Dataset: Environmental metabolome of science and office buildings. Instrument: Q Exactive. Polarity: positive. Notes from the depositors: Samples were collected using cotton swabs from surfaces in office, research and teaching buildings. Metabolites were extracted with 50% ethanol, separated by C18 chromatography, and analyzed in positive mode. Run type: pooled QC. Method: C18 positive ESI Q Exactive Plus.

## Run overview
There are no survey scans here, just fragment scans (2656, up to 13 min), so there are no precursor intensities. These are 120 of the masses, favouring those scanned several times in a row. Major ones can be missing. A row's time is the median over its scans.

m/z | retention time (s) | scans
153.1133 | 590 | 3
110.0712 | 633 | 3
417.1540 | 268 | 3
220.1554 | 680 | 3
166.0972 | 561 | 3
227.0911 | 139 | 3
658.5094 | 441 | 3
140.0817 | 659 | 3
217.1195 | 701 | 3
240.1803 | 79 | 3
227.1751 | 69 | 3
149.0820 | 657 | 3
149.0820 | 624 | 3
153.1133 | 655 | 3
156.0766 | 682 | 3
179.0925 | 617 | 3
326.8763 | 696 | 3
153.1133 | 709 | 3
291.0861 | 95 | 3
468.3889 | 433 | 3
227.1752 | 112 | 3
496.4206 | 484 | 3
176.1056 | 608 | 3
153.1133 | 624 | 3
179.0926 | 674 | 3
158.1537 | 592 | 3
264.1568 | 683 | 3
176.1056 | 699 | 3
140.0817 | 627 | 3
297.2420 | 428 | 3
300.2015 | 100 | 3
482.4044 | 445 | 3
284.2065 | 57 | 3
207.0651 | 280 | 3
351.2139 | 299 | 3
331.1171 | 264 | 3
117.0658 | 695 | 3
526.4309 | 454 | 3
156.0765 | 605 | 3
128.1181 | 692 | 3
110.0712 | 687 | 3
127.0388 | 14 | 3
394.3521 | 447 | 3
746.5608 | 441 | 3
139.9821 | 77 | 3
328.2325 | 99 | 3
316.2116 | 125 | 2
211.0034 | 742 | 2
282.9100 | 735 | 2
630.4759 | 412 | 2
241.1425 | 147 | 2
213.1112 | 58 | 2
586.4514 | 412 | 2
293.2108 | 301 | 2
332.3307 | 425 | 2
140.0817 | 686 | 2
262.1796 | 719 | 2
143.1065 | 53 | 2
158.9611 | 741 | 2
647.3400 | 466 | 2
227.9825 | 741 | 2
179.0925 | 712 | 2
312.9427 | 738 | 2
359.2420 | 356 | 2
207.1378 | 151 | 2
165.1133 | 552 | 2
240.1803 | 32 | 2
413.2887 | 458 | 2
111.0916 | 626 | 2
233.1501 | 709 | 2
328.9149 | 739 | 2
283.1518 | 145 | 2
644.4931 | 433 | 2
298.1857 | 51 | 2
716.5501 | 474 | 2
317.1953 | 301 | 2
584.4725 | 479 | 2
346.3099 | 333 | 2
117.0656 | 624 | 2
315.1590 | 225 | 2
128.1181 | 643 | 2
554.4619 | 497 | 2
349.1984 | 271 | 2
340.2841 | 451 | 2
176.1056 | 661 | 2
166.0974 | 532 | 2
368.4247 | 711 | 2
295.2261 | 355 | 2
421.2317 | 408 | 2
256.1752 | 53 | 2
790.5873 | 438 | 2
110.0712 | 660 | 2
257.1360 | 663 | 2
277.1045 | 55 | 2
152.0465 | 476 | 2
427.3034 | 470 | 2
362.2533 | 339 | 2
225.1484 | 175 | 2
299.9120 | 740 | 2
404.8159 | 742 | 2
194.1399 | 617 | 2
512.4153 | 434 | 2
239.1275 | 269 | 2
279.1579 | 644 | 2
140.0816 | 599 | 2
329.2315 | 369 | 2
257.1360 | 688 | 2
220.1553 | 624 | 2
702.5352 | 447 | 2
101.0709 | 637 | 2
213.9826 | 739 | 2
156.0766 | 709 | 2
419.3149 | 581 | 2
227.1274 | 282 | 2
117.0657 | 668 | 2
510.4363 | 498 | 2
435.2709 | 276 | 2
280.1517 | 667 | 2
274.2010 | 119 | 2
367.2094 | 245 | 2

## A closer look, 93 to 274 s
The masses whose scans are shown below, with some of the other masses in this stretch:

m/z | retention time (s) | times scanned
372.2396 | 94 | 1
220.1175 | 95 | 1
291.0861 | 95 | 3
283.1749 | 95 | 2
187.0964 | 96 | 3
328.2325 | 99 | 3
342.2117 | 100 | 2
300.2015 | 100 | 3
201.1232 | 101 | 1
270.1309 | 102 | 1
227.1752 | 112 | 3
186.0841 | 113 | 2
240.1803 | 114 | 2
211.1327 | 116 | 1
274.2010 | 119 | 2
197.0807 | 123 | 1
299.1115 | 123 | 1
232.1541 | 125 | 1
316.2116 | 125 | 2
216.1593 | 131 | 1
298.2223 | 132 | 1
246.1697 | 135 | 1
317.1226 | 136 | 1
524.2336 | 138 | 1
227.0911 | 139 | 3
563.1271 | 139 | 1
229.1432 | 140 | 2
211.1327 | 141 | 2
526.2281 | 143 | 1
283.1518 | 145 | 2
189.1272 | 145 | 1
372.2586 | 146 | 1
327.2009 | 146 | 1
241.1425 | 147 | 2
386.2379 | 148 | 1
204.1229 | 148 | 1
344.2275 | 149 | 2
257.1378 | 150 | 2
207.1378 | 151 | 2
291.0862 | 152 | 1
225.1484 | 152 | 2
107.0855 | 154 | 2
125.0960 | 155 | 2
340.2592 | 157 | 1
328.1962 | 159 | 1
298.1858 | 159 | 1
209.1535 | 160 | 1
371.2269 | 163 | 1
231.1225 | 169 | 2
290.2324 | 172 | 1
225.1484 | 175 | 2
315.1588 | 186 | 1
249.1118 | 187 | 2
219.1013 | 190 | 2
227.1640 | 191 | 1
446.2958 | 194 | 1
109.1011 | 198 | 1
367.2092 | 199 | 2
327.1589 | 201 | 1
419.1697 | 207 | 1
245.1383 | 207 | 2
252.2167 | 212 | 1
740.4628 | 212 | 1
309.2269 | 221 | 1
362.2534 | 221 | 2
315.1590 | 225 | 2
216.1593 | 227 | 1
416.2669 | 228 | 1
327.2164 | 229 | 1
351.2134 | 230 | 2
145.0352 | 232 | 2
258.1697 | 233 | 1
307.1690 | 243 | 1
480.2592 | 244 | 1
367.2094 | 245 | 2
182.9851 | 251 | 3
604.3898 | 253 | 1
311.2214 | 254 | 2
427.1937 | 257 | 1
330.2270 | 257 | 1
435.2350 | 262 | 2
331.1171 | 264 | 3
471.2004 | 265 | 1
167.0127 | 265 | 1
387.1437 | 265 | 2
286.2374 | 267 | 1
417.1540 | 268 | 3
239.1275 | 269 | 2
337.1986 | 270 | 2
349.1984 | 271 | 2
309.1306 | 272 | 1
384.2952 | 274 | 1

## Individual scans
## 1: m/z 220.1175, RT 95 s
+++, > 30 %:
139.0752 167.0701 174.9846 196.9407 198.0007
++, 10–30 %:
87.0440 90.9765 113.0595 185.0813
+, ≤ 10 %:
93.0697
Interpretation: Ion C9H18NO5+, likely [M+NH4]+ of C9H14O5; structure open.
Peak formulas, by exact mass: 87.0440 C4H7O2+ loss of C5H11NO3; 93.0697 C7H9+; 113.0595 C6H9O2+ loss of C3H9NO3; 139.0752 C8H11O2+; 167.0701 C9H11O3+ loss of 2 H2O + NH3; 185.0813 C9H13O4+ loss of H2O + NH3

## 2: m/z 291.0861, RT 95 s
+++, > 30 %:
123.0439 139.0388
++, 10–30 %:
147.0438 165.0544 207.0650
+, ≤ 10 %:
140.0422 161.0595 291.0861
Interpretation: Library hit: epicatechin; C15H14O6; [M+H]+; Oc1cc(O)c2c(c1)OC(c1ccc(O)c(O)c1)C(O)C2. Could also be 3`,4,4`,5,7-Pentahydroxyflavan (Oc1cc(O)c2c(c1)OC(c1ccc(O)c(O)c1)CC2O).
Peak formulas, by exact mass: 123.0439 C7H7O2+ loss of C8H8O4; 139.0388 C7H7O3+ loss of C8H8O3; 147.0438 C9H7O2+ loss of C6H8O4; 161.0595 C10H9O2+ loss of C5H6O4; 165.0544 C9H9O3+ loss of C6H6O3; 207.0650 C11H11O4+ loss of C4H4O2; 291.0861 precursor

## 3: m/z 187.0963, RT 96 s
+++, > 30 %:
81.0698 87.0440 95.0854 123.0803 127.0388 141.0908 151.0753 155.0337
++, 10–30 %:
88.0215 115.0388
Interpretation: Ion C9H15O4+, likely [M+H]+ of C9H14O4; structure open.
Peak formulas, by exact mass: 81.0698 C6H9+ loss of C3H6O4; 87.0440 C4H7O2+ loss of C5H8O2; 95.0854 C7H11+ loss of C2H4O4; 115.0388 C5H7O3+ loss of C4H8O; 123.0803 C8H11O+ loss of CH2O2 + H2O; 127.0388 C6H7O3+ loss of C3H8O; 141.0908 C8H13O2+ loss of CH2O2; 151.0753 C9H11O2+ loss of 2 H2O

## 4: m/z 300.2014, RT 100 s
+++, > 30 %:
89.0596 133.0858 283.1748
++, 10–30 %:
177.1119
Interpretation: Hexaethylene glycol, OCCOCCOCCOCCOCCOCCO; C12H26O7, [M+NH4]+. No standard was run. Class: Organooxygen compounds.
Peak formulas, by exact mass: 89.0596 C4H9O2+ (*CCOCCO); 133.0858 C6H13O3+ (*CCOCCOCCO); 283.1748 C12H27O7+ loss of NH3
Chance of each structure for C12H26O7 [M+NH4]+: 93% Hexaethylene glycol, OCCOCCOCCOCCOCCOCCO; 7% none of these

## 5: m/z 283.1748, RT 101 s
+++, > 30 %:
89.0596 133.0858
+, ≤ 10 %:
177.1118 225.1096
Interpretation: Comes out with scan 4, and the two masses fit one molecule, C12H26O7, as [M+NH4]+ there and [M+H]+ here. Level 2: Hexaethylene glycol | C12H26O7 | [M+H]+ | OCCOCCOCCOCCOCCOCCO.
Peak formulas, by exact mass: 89.0596 C4H9O2+ (*CCOCCO); 133.0858 C6H13O3+ (*CCOCCOCCO); 177.1118 C8H17O4+ (*CCOCCOCCOCCO)

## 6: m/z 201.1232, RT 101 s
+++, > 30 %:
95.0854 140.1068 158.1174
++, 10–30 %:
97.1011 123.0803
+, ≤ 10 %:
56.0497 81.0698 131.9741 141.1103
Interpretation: Ion formula C9H17N2O3+; adduct and structure open.
Peak formulas, by exact mass: 56.0497 C3H6N+ loss of C6H11NO3; 81.0698 C6H9+ loss of C3H8N2O3; 95.0854 C7H11+ loss of C2H6N2O3; 97.1011 C7H13+ loss of C2H4N2O3; 123.0803 C8H11O+ loss of CH6N2O2; 140.1068 C8H14NO+ loss of CH3NO2; 158.1174 C8H16NO2+ loss of HNCO

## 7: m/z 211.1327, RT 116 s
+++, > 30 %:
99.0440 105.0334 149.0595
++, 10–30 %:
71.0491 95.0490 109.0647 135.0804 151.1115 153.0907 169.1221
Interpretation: Ion formula C12H19O3+; adduct and structure open.
Peak formulas, by exact mass: 71.0491 C4H7O+ loss of C8H12O2; 95.0490 C6H7O+ loss of C6H12O2; 99.0440 C5H7O2+ loss of C7H12O; 105.0334 C7H5O+; 109.0647 C7H9O+ loss of C5H10O2; 135.0804 C9H11O+ loss of C3H8O2; 149.0595 C9H9O2+; 151.1115 C10H15O+ loss of C2H4O2; 153.0907 C9H13O2+ loss of C3H6O; 169.1221 C10H17O2+ loss of C2H2O

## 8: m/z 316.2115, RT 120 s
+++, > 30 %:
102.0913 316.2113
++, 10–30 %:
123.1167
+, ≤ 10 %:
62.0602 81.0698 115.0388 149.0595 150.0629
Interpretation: Ion C16H30NO5+, likely [M+H]+ of C16H29NO5; structure open.
Peak formulas, by exact mass: 62.0602 C2H8NO+; 81.0698 C6H9+; 102.0913 C5H12NO+; 115.0388 C5H7O3+; 123.1167 C9H15+ loss of C7H15NO5; 149.0595 C9H9O2+; 316.2113 precursor
Chance of each structure for C16H29NO5 [M+H]+: 11% COC(=O)CCC(=O)OCCN1C(C)(C)CC(O)CC1(C)C; 3% CC1(C)CC(OC(=O)CCCC(=O)O)CC(C)(C)N1CCO (in silico); 3% COC(=O)CCC(=O)OC1CC(C)(C)N(CCO)C(C)(C)C1 (in silico); 83% none of these

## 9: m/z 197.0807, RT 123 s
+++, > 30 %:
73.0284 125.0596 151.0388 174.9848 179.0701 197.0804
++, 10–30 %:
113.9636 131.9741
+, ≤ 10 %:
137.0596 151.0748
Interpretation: Ion C10H13O4+, likely [M+H]+ of C10H12O4; structure open.
Peak formulas, by exact mass: 73.0284 C3H5O2+ loss of C7H8O2; 125.0596 C7H9O2+ loss of C3H4O2; 137.0596 C8H9O2+ loss of C2H4O2; 151.0388 C8H7O3+ loss of C2H6O; 151.0748 C9H11O2+ loss of CH2O2; 179.0701 C10H11O3+ loss of H2O; 197.0804 precursor
Chance of each structure for C10H12O4 [M+H]+: 20% beta-Hydroxypropiovanillone, COc1cc(C(=O)CCO)ccc1O; 80% none of these

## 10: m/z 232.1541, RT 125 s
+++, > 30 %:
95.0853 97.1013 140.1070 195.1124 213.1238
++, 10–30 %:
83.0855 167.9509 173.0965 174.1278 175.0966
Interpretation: Ion formula C11H22NO4+; adduct and structure open.
Peak formulas, by exact mass: 83.0855 C6H11+ loss of C5H11NO4; 95.0853 C7H11+ loss of C4H11NO4; 97.1013 C7H13+ loss of C4H9NO4; 140.1070 C8H14NO+ loss of C3H8O3; 175.0966 C8H15O4+ loss of C3H7N

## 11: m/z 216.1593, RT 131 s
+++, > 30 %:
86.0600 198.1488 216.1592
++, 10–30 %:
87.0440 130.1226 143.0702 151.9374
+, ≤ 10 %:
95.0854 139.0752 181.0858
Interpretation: Ion C11H22NO3+, likely [M+H]+ of C11H21NO3; structure open.
Peak formulas, by exact mass: 86.0600 C4H8NO+ loss of C7H14O2; 87.0440 C4H7O2+ loss of C7H15NO; 95.0854 C7H11+ loss of C4H11NO3; 130.1226 C7H16NO+ loss of C4H6O2; 139.0752 C8H11O2+; 143.0702 C7H11O3+ loss of C4H11N; 198.1488 C11H20NO2+ loss of H2O; 216.1592 precursor

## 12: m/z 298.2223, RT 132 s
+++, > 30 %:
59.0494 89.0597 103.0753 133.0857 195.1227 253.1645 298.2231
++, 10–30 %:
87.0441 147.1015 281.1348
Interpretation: Ion C13H32NO6+, likely [M+NH4]+ of C13H28O6; structure open.
Peak formulas, by exact mass: 59.0494 C3H7O+; 87.0441 C4H7O2+; 89.0597 C4H9O2+; 103.0753 C5H11O2+; 133.0857 C6H13O3+; 147.1015 C7H15O3+; 195.1227 C8H19O5+ loss of C5H13NO; 253.1645 C11H25O6+ loss of C2H7N; 298.2231 precursor

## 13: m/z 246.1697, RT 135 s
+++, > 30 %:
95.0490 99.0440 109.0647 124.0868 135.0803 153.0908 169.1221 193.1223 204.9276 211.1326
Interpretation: Ion formula C12H24NO4+; adduct and structure open.
Peak formulas, by exact mass: 95.0490 C6H7O+; 99.0440 C5H7O2+ loss of C7H17NO2; 109.0647 C7H9O+; 135.0803 C9H11O+; 153.0908 C9H13O2+; 169.1221 C10H17O2+ loss of C2H7NO2; 193.1223 C12H17O2+ loss of 2 H2O + NH3; 211.1326 C12H19O3+ loss of H2O + NH3

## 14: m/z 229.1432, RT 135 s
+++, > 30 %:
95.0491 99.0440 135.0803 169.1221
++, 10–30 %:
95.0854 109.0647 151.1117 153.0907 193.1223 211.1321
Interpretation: Ion C12H21O4+, likely [M+H]+ of C12H20O4; structure open.
Peak formulas, by exact mass: 95.0491 C6H7O+ loss of C6H14O3; 95.0854 C7H11+ loss of C5H10O4; 99.0440 C5H7O2+ loss of C7H14O2; 109.0647 C7H9O+ loss of C5H12O3; 135.0803 C9H11O+; 151.1117 C10H15O+ loss of C2H6O3; 153.0907 C9H13O2+ loss of C3H8O2; 169.1221 C10H17O2+ loss of C2H4O2; 193.1223 C12H17O2+ loss of 2 H2O; 211.1321 C12H19O3+ loss of H2O

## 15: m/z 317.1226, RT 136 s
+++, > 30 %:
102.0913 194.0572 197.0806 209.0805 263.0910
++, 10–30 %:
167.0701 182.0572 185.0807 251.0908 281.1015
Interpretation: Ion C14H21O8+, likely [M+H]+ of C14H20O8; structure open.
Peak formulas, by exact mass: 167.0701 C9H11O3+ loss of C5H10O5; 182.0572 C9H10O4+•; 185.0807 C9H13O4+ loss of C5H8O4; 194.0572 C10H10O4+•; 197.0806 C10H13O4+ loss of C4H8O4; 209.0805 C11H13O4+ loss of C3H8O4; 251.0908 C13H15O5+; 263.0910 C14H15O5+ loss of 3 H2O; 281.1015 C14H17O6+ loss of 2 H2O

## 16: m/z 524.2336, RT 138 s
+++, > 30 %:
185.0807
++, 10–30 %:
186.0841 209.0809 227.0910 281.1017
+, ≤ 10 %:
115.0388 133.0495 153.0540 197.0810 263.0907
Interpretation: Ion C22H38NO13+, likely [M+NH4]+ of C22H34O13; structure open.
Peak formulas, by exact mass: 115.0388 C5H7O3+; 133.0495 C5H9O4+; 153.0540 C8H9O3+; 185.0807 C9H13O4+; 197.0810 C10H13O4+; 209.0809 C11H13O4+; 227.0910 C11H15O5+; 263.0907 C14H15O5+; 281.1017 C14H17O6+

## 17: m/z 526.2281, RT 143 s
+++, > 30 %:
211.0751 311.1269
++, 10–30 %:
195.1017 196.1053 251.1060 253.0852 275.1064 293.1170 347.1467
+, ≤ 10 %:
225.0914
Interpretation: Ion C25H36NO11+, likely [M+NH4]+ of C25H32O11; structure open.
Peak formulas, by exact mass: 195.1017 C11H15O3+; 211.0751 C14H11O2+; 225.0914 C15H13O2+; 251.1060 C17H15O2+; 253.0852 C16H13O3+; 275.1064 C19H15O2+

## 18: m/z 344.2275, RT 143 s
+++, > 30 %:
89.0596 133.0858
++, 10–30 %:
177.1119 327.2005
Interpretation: heptaethylene glycol, OCCOCCOCCOCCOCCOCCOCCO; C14H30O8, [M+NH4]+. No standard was run.
Peak formulas, by exact mass: 89.0596 C4H9O2+ (*CCOCCO); 133.0858 C6H13O3+ (*CCOCCOCCO); 177.1119 C8H17O4+ (*CCOCCOCCOCCO); 327.2005 C14H31O8+ loss of NH3
Chance of each structure for C14H30O8 [M+NH4]+: 96% heptaethylene glycol, OCCOCCOCCOCCOCCOCCOCCO; 4% none of these

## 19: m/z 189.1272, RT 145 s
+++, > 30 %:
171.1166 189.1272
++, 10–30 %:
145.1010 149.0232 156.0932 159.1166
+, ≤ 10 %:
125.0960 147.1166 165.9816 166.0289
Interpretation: Ion formula C13H17O+; adduct and structure open.
Peak formulas, by exact mass: 125.0960 C8H13O+ loss of C5H4; 145.1010 C11H13+ loss of C2H4O; 147.1166 C11H15+ loss of C2H2O; 156.0932 C12H12+•; 159.1166 C12H15+ loss of CH2O; 171.1166 C13H15+ loss of H2O; 189.1272 precursor

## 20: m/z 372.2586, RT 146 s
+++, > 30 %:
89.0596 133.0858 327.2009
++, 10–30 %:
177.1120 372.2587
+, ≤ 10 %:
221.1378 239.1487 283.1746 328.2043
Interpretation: Ion C16H38NO8+, likely [M+NH4]+ of C16H34O8; structure open.
Peak formulas, by exact mass: 89.0596 C4H9O2+; 133.0858 C6H13O3+; 177.1120 C8H17O4+; 239.1487 C10H23O6+ loss of C6H15NO2; 283.1746 C12H27O7+ loss of C4H11NO; 327.2009 C14H31O8+ loss of C2H7N; 372.2587 precursor
Chance of each structure for C16H34O8 [M+NH4]+: 20% CCOCCOCCOCCOCCOCCOCCOCCO; 80% none of these

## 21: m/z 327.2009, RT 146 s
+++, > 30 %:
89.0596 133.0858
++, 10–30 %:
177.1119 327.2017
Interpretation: Comes out with scan 18, and the two masses fit one molecule, C14H30O8, as [M+NH4]+ there and [M+H]+ here. That would make the ion C14H31O8+.
Peak formulas, by exact mass: 89.0596 C4H9O2+; 133.0858 C6H13O3+ loss of C8H18O5; 177.1119 C8H17O4+ loss of C6H14O4; 327.2017 precursor

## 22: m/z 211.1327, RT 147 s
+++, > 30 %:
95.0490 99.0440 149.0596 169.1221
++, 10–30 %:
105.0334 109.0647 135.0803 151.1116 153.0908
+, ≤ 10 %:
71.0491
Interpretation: Ion formula C12H19O3+; adduct and structure open.
Peak formulas, by exact mass: 71.0491 C4H7O+ loss of C8H12O2; 95.0490 C6H7O+ loss of C6H12O2; 99.0440 C5H7O2+ loss of C7H12O; 105.0334 C7H5O+; 109.0647 C7H9O+ loss of C5H10O2; 135.0803 C9H11O+ loss of C3H8O2; 149.0596 C9H9O2+; 151.1116 C10H15O+ loss of C2H4O2; 153.0908 C9H13O2+ loss of C3H6O; 169.1221 C10H17O2+ loss of C2H2O

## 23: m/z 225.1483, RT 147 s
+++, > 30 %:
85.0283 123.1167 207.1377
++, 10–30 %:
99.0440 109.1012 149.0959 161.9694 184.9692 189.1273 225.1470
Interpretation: Ion formula C13H21O3+; adduct and structure open.
Peak formulas, by exact mass: 85.0283 C4H5O2+ loss of C9H16O; 99.0440 C5H7O2+ loss of C8H14O; 109.1012 C8H13+ loss of C5H8O3; 123.1167 C9H15+ loss of C4H6O3; 149.0959 C10H13O+ loss of C3H8O2; 189.1273 C13H17O+ loss of 2 H2O; 207.1377 C13H19O2+ loss of H2O; 225.1470 precursor

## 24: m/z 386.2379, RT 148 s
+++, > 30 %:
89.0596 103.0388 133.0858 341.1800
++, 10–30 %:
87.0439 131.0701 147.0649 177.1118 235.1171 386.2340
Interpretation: Ion C16H36NO9+, likely [M+NH4]+ of C16H32O9; structure open.
Peak formulas, by exact mass: 87.0439 C4H7O2+; 89.0596 C4H9O2+; 103.0388 C4H7O3+; 131.0701 C6H11O3+; 133.0858 C6H13O3+; 147.0649 C6H11O4+; 177.1118 C8H17O4+; 341.1800 C14H29O9+ loss of C2H7N; 386.2340 precursor
Chance of each structure for C16H32O9 [M+NH4]+: 14% CCOC(=O)COCCOCCOCCOCCOCCOCCO; 86% none of these

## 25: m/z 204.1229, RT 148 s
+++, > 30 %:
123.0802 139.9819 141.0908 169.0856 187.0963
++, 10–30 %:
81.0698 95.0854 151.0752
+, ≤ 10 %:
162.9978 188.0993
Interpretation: Ion C9H18NO4+, likely [M+NH4]+ of C9H14O4; structure open.
Peak formulas, by exact mass: 81.0698 C6H9+ loss of C3H9NO4; 95.0854 C7H11+ loss of C2H7NO4; 123.0802 C8H11O+; 141.0908 C8H13O2+ loss of CH5NO2; 151.0752 C9H11O2+ loss of 2 H2O + NH3; 169.0856 C9H13O3+ loss of H2O + NH3; 187.0963 C9H15O4+ loss of NH3

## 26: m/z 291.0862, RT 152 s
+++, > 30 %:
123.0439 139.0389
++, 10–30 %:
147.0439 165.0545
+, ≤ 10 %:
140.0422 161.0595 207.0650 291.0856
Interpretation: [M+H]+, C15H14O6, Oc1cc(O)c2c(c1)OC(c1ccc(O)c(O)c1)C(O)C2, epicatechin [level 2] Alternative with the same formula: 3`,4,4`,5,7-Pentahydroxyflavan (Oc1cc(O)c2c(c1)OC(c1ccc(O)c(O)c1)CC2O).
Peak formulas, by exact mass: 123.0439 C7H7O2+ loss of C8H8O4; 139.0389 C7H7O3+ loss of C8H8O3; 147.0439 C9H7O2+ loss of C6H8O4; 161.0595 C10H9O2+ loss of C5H6O4; 165.0545 C9H9O3+ loss of C6H6O3; 207.0650 C11H11O4+ loss of C4H4O2; 291.0856 precursor

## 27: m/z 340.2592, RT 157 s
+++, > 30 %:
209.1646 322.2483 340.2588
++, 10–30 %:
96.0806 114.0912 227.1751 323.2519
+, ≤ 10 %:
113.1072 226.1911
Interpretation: Ion formula C18H34N3O3+; adduct and structure open.
Peak formulas, by exact mass: 96.0806 C6H10N+; 113.1072 C6H13N2+; 114.0912 C6H12NO+; 209.1646 C12H21N2O+ loss of C6H13NO2; 226.1911 C12H24N3O+ loss of C6H10O2; 227.1751 C12H23N2O2+ loss of C6H11NO; 322.2483 C18H32N3O2+ loss of H2O; 340.2588 precursor

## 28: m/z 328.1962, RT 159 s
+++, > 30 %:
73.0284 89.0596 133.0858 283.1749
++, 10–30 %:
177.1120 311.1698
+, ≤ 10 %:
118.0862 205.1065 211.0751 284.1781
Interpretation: Ion formula C13H30NO8+; adduct and structure open.
Peak formulas, by exact mass: 73.0284 C3H5O2+; 89.0596 C4H9O2+; 133.0858 C6H13O3+ loss of C7H17NO5; 177.1120 C8H17O4+ loss of C5H13NO4; 283.1749 C12H27O7+ loss of CH3NO; 311.1698 C13H27O8+ loss of NH3

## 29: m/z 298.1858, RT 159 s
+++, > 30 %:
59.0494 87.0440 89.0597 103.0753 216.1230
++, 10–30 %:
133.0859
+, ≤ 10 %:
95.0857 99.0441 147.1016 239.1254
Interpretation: Best ion formula, uncertain: C12H28NO7+.
Peak formulas, by exact mass: 59.0494 C3H7O+; 87.0440 C4H7O2+; 89.0597 C4H9O2+; 95.0857 C7H11+; 99.0441 C5H7O2+; 103.0753 C5H11O2+ loss of C7H17NO5; 133.0859 C6H13O3+ loss of C6H15NO4; 147.1016 C7H15O3+ loss of C5H13NO4; 216.1230 C10H18NO4+

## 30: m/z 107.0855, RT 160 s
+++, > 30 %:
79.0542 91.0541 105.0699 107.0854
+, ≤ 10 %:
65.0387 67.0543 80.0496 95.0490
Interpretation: Ion formula C8H11+; adduct and structure open. May be an in-source fragment.
Peak formulas, by exact mass: 65.0387 C5H5+ loss of C3H6; 67.0543 C5H7+ loss of C3H4; 79.0542 C6H7+ loss of C2H4; 91.0541 C7H7+ loss of CH4; 107.0854 precursor

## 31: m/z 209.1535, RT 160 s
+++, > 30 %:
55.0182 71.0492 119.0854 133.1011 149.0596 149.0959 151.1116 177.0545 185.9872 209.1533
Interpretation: Ion formula C13H21O2+; adduct and structure open.
Peak formulas, by exact mass: 55.0182 C3H3O+ loss of C10H18O; 71.0492 C4H7O+ loss of C9H14O; 119.0854 C9H11+ loss of C4H10O2; 133.1011 C10H13+ loss of C3H8O2; 149.0959 C10H13O+ loss of C3H8O; 151.1116 C10H15O+ loss of C3H6O; 209.1533 precursor

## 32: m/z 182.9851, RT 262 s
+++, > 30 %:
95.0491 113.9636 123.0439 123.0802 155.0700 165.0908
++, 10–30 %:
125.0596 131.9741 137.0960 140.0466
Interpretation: Likely iron adduct ion: FeC5H7N2O2+. This scan alone may not settle the call.

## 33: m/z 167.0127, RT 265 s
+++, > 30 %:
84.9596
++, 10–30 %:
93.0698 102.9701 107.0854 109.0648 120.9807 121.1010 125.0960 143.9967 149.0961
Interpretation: Likely inorganic or metal-containing ion. This scan alone may not settle the call.

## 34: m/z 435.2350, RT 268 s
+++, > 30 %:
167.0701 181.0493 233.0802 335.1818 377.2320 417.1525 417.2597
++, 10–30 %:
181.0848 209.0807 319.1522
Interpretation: Formula candidates: C22H36NaO7+ 0.25.

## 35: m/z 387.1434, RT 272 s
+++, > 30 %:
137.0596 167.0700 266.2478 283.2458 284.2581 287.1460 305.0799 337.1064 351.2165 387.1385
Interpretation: No confident match or formula.

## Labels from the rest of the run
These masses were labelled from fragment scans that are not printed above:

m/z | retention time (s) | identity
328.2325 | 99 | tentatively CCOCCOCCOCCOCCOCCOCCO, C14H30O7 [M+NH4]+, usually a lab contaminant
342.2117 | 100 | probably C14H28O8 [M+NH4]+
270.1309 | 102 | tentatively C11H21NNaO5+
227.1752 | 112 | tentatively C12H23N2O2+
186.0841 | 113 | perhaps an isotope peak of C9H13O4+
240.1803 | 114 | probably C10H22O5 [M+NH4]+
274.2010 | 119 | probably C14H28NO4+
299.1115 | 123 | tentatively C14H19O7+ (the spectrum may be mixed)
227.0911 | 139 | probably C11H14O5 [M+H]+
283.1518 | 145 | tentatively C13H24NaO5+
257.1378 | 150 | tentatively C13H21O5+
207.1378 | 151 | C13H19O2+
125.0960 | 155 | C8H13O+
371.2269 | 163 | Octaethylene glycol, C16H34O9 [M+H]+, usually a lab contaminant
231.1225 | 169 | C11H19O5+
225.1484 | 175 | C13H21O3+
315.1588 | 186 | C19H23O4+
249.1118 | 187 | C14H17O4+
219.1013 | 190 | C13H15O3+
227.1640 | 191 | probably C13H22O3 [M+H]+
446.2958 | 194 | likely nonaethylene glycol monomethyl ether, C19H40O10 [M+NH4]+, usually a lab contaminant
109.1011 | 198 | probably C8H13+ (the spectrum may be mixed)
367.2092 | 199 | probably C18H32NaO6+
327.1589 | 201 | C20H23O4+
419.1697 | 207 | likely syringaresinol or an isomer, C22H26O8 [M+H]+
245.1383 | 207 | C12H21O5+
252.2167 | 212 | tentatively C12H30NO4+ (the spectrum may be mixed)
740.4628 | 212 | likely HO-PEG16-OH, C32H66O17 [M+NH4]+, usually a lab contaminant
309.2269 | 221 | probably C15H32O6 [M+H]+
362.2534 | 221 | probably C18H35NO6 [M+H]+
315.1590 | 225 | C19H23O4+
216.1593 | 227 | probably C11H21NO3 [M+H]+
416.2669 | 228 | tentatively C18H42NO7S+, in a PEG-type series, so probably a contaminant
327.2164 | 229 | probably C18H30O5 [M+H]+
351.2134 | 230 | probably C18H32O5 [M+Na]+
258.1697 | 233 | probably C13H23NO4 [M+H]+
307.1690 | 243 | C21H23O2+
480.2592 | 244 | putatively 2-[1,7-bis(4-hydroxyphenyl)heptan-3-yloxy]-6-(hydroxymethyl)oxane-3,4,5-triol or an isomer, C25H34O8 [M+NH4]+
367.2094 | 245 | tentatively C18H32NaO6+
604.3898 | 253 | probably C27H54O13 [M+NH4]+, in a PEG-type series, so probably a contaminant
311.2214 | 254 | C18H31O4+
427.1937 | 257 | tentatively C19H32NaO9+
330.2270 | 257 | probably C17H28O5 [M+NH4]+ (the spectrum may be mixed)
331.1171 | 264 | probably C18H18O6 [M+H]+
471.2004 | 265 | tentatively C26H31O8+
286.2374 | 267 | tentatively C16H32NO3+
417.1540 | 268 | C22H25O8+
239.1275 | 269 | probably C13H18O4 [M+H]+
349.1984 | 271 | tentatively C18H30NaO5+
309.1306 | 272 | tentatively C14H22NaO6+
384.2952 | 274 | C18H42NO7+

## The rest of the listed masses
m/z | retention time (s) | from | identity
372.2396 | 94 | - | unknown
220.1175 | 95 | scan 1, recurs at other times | probably C9H14O5 [M+NH4]+ (perhaps background, or a peak's tail)
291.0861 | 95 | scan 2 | putatively epicatechin or an isomer, C15H14O6 [M+H]+
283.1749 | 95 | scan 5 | putatively Hexaethylene glycol, C12H26O7 [M+H]+, usually a lab contaminant
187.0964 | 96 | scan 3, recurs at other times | probably C9H14O4 [M+H]+ (perhaps background, or a peak's tail)
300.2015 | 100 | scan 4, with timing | probably [M+NH4]+ of the molecule that gives 283.1749 (putatively Hexaethylene glycol), usually a lab contaminant
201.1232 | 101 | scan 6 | C9H17N2O3+
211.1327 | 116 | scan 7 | C12H19O3+
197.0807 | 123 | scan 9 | probably C10H12O4 [M+H]+
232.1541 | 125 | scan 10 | C11H22NO4+
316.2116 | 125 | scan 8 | probably C16H29NO5 [M+H]+
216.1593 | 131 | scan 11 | probably C11H21NO3 [M+H]+
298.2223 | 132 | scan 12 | probably C13H28O6 [M+NH4]+
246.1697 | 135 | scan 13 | C12H24NO4+
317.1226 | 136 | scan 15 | probably C14H20O8 [M+H]+
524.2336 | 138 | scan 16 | probably C22H34O13 [M+NH4]+
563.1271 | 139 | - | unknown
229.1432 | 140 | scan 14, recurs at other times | probably C12H20O4 [M+H]+ (perhaps background, or a peak's tail)
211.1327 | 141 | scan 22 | C12H19O3+
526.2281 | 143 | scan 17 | probably C25H32O11 [M+NH4]+
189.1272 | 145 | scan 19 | C13H17O+
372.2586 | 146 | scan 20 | probably C16H34O8 [M+NH4]+, in a PEG-type series, so probably a contaminant
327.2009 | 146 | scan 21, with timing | probably [M+H]+ of the molecule that gives 344.2275 (heptaethylene glycol), usually a lab contaminant
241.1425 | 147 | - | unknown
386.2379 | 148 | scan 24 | probably C16H32O9 [M+NH4]+
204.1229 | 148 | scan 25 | probably C9H14O4 [M+NH4]+
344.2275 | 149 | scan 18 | heptaethylene glycol, C14H30O8 [M+NH4]+, usually a lab contaminant
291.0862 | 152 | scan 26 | putatively epicatechin or an isomer, C15H14O6 [M+H]+
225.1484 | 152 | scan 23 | C13H21O3+
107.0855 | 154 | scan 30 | C8H11+
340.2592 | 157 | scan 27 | C18H34N3O3+
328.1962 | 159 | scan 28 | C13H30NO8+, in a PEG-type series, so probably a contaminant
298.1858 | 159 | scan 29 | tentatively C12H28NO7+
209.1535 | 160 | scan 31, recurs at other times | C13H21O2+ (perhaps background, or a peak's tail)
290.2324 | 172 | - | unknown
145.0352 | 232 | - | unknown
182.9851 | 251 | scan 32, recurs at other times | probably an iron adduct ion (perhaps background, or a peak's tail)
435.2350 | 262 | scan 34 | unknown
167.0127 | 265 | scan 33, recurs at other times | probably an inorganic or metal-containing ion (perhaps background, or a peak's tail)
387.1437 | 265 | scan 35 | unknown
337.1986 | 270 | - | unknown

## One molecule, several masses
- At 95 s, 2 masses probably come from one molecule, putatively Hexaethylene glycol (C12H26O7), usually a lab contaminant: 283.1749 [M+H]+ and 300.2015 [M+NH4]+.
- At 149 s, 2 masses probably come from one molecule, heptaethylene glycol (C14H30O8), usually a lab contaminant: 344.2275 [M+NH4]+ and 327.2009 [M+H]+.